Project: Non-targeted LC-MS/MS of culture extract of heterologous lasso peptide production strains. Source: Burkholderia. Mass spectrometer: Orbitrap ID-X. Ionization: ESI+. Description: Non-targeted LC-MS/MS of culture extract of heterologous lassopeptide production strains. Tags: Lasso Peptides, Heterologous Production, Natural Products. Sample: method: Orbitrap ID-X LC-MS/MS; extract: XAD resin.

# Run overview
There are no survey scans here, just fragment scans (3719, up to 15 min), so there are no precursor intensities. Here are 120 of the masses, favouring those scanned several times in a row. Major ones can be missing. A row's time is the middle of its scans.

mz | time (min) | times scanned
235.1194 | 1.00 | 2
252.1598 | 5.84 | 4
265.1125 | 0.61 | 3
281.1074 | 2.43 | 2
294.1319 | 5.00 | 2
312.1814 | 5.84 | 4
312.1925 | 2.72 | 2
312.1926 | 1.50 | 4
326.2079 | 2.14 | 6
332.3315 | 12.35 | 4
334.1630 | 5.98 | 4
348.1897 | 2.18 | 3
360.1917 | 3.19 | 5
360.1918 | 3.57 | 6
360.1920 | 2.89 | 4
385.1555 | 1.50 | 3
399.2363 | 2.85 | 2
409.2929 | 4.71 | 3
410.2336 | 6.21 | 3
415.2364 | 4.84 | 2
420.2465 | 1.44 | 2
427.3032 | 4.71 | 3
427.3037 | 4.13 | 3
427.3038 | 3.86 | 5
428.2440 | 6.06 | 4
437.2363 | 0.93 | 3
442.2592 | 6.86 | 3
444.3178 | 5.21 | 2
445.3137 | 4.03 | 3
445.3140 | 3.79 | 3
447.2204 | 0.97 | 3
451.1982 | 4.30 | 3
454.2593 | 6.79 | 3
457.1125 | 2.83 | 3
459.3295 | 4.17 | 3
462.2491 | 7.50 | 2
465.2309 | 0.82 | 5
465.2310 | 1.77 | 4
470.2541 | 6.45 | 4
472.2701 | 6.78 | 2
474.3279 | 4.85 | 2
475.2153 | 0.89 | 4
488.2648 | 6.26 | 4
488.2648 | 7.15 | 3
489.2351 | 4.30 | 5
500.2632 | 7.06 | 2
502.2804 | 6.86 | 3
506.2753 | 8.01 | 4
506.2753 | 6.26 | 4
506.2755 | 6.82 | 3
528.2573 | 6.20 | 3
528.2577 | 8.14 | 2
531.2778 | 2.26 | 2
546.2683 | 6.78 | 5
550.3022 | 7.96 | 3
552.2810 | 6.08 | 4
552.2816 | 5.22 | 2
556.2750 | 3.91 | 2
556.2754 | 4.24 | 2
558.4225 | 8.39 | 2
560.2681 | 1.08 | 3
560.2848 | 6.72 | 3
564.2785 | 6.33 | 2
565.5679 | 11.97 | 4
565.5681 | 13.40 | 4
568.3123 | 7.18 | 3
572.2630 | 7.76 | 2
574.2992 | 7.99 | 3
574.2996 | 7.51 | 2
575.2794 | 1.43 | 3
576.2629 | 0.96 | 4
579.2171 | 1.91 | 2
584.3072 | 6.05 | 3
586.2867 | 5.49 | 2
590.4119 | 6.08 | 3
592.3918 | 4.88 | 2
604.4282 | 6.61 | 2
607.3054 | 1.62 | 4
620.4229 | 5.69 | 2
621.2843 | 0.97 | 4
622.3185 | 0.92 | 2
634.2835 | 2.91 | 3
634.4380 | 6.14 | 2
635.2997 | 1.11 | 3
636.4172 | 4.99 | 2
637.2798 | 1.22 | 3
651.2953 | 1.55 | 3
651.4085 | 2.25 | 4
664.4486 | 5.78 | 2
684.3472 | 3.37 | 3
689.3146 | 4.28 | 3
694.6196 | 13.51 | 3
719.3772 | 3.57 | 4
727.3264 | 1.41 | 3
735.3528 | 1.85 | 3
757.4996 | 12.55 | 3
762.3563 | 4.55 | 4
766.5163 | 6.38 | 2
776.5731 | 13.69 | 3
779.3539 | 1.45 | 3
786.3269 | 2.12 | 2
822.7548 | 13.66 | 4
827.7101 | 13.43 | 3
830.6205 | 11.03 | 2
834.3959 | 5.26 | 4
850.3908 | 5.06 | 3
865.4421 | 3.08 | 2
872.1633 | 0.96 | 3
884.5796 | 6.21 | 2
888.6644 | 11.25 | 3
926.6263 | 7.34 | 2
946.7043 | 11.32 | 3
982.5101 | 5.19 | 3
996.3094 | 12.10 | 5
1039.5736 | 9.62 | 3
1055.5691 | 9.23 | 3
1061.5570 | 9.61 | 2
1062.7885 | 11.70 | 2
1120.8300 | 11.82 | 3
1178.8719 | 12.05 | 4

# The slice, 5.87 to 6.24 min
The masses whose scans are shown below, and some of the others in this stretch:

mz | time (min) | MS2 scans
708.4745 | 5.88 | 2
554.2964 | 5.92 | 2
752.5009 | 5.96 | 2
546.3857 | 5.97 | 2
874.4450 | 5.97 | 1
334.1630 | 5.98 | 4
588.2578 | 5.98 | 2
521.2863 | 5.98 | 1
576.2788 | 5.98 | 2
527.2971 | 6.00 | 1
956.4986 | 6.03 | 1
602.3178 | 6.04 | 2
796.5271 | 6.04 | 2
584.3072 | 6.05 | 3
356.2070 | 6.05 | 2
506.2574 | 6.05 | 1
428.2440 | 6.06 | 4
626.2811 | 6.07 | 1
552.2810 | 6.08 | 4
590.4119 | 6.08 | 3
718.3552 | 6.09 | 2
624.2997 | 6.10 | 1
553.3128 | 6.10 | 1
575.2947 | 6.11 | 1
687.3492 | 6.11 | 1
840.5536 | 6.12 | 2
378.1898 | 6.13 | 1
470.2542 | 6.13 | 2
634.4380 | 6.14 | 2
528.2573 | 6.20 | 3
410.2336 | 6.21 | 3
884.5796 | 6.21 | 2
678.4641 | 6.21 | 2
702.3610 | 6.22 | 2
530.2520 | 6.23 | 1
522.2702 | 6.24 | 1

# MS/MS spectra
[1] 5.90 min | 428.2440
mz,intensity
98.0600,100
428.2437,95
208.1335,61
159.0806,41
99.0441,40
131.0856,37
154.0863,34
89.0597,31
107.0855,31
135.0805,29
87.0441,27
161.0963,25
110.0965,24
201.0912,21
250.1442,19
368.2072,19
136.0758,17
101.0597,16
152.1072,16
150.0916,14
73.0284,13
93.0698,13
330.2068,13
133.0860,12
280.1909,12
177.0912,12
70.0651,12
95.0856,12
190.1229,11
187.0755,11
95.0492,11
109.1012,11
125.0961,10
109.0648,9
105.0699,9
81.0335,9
Ion formula C25H34NO5+; adduct and structure open. (p = 0.99)

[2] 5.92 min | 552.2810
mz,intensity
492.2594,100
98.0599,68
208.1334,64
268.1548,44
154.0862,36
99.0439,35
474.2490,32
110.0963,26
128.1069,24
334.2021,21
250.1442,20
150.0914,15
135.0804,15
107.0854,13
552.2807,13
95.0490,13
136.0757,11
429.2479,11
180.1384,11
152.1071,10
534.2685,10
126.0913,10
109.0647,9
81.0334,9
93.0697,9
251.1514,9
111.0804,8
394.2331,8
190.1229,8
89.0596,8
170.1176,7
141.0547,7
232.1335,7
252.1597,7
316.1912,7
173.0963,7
Ion formula C28H42NO10+; adduct and structure open. (p = 1.00)

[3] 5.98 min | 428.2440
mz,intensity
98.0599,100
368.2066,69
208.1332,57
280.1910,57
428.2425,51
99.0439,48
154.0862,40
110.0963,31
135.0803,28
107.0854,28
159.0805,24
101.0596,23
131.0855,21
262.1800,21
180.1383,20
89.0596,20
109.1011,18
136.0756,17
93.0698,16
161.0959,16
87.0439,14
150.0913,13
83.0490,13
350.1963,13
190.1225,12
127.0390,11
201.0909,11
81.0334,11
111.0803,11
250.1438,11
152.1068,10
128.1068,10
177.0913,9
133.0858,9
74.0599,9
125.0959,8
Ion formula C25H34NO5+; adduct and structure open. (p = 0.99)

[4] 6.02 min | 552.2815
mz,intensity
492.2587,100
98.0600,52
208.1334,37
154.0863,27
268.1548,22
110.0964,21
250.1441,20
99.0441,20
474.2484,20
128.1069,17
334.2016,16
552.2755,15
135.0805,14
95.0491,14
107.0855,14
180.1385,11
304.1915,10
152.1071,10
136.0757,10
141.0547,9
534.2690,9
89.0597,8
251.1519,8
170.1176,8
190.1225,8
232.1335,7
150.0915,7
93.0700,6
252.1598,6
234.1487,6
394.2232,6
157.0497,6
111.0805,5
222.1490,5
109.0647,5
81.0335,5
Ion formula C28H42NO10+; adduct and structure open. (p = 1.00)

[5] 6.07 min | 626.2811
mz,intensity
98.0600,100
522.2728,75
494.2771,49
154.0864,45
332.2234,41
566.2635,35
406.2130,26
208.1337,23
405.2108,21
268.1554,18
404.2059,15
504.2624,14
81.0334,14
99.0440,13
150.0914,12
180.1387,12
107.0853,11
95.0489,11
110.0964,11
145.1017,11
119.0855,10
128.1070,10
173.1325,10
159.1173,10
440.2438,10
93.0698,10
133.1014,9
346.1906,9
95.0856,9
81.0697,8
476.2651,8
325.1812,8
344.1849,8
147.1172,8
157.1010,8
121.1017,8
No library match. No confident formula. Low-mass fragments fit 154.0864 C8H12NO2+, 150.0914 C9H12NO+, 99.0440 C5H7O2+, 98.0600 C5H8NO+, 81.0334 C5H5O+.

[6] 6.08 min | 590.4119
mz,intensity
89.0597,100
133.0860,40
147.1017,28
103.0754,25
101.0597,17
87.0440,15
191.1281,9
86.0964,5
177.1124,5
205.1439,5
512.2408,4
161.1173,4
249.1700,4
C27H60NO12+; most likely C27H56O12 as [M+NH4]+. No structure assigned. (p = 0.96)

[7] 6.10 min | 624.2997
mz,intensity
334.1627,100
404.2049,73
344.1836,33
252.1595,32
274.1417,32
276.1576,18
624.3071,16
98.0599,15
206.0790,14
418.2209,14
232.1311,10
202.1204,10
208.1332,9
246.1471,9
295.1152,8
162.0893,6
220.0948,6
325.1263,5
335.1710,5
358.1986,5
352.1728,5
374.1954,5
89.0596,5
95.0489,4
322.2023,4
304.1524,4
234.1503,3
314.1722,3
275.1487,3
Best ion formula, uncertain: C29H47NNaO12+. This ion alone may not settle the call. (p = 0.79)

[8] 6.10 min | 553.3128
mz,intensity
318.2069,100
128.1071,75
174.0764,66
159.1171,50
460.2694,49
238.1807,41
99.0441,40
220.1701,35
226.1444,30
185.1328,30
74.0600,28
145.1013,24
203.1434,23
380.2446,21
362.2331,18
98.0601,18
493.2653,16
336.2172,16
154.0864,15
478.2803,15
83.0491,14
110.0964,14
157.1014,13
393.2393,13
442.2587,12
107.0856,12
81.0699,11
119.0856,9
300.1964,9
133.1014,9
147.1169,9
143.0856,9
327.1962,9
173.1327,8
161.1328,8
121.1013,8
C28H45N2O9+; most likely C28H44N2O9 as [M+H]+. No structure assigned. (p = 0.85)

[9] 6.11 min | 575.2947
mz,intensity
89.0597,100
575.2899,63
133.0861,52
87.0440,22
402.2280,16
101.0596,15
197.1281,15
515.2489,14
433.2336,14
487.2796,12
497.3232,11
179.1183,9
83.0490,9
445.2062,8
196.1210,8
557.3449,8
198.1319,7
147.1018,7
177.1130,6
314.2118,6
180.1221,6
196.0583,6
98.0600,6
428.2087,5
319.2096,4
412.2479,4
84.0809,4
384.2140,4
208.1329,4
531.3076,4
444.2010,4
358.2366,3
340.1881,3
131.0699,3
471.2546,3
Elutes with scan 8, and together they fit one molecule, C28H44N2O9, as [M+H]+ there and [M+Na]+ here. Without that clue: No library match. No confident formula. Low-mass fragments fit 147.1018 C7H15O3+, 101.0596 C5H9O2+, 89.0597 C4H9O2+, 87.0440 C4H7O2+, 83.0490 C5H7O+. Possible markers: 89.0597 (polyethylene glycol unit).

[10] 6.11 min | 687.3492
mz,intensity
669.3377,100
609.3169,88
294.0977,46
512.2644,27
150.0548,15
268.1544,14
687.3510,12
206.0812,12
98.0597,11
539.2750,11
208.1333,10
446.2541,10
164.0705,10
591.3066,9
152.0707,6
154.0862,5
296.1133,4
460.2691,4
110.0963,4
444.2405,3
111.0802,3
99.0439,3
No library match. Candidate ion formulas, none certain: C36H51N2O11+, score 0.60. The first would be C36H50N2O11 as [M+H]+. Neutral losses: H2O to 669.3377. Low-mass fragments fit 152.0707 C8H10NO2+.

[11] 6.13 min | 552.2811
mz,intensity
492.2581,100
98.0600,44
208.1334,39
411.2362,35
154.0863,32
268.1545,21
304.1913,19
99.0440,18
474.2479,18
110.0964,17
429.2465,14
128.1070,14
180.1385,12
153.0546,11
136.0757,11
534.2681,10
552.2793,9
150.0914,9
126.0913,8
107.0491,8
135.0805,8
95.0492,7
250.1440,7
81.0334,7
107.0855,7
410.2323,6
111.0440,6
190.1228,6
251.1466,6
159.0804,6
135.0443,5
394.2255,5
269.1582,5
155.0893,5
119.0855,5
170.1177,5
Ion formula C28H42NO10+; adduct and structure open. (p = 1.00)

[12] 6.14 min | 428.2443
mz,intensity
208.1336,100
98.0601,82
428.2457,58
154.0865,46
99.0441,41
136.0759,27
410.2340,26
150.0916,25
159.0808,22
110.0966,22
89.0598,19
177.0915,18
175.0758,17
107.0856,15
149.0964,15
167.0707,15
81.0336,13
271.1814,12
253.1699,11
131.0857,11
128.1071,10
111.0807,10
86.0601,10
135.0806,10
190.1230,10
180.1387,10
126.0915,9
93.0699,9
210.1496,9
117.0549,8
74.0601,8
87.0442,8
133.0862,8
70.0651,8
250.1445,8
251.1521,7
Ion formula C25H34NO5+; adduct and structure open. (p = 0.99)

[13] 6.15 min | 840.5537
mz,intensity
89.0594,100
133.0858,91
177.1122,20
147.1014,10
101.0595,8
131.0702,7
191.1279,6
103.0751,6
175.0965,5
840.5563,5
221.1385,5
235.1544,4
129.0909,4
Best ion formula, uncertain: C38H82NO18+. (p = 0.57)

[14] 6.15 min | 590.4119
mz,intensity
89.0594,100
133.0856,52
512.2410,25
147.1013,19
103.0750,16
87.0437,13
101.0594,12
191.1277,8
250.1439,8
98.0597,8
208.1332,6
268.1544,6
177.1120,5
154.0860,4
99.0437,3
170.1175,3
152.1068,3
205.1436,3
C27H60NO12+; most likely C27H56O12 as [M+NH4]+. No structure assigned. (p = 0.92)

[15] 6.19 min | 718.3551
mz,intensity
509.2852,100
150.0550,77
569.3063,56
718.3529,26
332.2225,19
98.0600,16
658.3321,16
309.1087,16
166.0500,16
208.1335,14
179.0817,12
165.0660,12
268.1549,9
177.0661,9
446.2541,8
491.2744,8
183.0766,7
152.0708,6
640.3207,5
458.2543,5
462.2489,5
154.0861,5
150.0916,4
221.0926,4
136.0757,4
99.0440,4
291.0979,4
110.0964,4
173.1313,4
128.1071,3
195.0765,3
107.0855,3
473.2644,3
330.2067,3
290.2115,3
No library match. Candidate ion formulas, none certain: C36H52N3O12+, score 0.10. Neutral losses: C2H4O2 to 658.3321. Low-mass fragments fit 152.0708 C8H10NO2+, 98.0600 C5H8NO+.

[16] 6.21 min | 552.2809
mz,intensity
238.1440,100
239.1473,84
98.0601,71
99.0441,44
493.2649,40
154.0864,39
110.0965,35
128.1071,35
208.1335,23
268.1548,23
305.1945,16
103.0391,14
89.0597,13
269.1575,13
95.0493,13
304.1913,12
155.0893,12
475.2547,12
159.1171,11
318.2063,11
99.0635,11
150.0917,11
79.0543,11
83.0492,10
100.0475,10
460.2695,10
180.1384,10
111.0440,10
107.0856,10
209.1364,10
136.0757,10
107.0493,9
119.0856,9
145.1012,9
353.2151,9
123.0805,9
C28H42NO10+; most likely C28H41NO10 as [M+H]+. No structure assigned. (p = 0.73)

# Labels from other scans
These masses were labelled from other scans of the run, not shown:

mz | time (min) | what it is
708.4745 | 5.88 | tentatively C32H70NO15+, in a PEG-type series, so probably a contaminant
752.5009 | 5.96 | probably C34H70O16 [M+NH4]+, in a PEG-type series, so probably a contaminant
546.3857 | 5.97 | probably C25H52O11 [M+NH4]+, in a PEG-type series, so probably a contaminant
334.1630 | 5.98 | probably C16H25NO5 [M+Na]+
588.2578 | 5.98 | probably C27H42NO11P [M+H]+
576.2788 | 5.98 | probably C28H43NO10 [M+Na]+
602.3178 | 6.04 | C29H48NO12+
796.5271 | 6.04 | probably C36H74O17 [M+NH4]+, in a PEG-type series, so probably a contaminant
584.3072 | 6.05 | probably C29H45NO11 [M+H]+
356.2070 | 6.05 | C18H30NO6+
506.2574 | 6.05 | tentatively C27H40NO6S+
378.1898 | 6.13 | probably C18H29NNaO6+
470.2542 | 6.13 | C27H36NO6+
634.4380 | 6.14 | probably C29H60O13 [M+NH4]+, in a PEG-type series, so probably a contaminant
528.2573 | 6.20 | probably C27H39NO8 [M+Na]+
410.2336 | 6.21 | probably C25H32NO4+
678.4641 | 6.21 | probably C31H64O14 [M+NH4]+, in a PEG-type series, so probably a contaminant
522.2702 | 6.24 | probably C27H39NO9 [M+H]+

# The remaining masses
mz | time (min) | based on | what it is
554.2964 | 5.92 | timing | probably [M+H]+ of the molecule that gives 576.2788 (C28H43NO10)
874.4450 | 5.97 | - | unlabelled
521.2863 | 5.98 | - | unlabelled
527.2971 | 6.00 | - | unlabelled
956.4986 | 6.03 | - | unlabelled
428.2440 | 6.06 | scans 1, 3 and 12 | C25H34NO5+
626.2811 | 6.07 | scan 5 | unlabelled
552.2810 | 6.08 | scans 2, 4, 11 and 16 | probably C28H41NO10 [M+H]+
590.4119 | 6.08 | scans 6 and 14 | probably C27H56O12 [M+NH4]+, in a PEG-type series, so probably a contaminant
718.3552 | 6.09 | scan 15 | unlabelled
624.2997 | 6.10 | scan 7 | tentatively C29H47NNaO12+
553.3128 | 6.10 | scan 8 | probably C28H44N2O9 [M+H]+
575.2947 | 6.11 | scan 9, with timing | probably [M+Na]+ of the molecule that gives 553.3128 (C28H44N2O9)
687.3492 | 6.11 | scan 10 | unlabelled
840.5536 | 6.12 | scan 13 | tentatively C38H82NO18+, in a PEG-type series, so probably a contaminant
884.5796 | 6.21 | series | probably a PEG-type polymer or detergent, one of a series with steps of C2H4O
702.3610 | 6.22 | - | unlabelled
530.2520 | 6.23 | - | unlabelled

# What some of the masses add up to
- At 5.98 min, 2 masses probably come from one molecule, C28H43NO10: 576.2788 [M+Na]+ and 554.2964 [M+H]+.
- At 6.10 min, 2 masses probably come from one molecule, C28H44N2O9: 553.3128 [M+H]+ and 575.2947 [M+Na]+.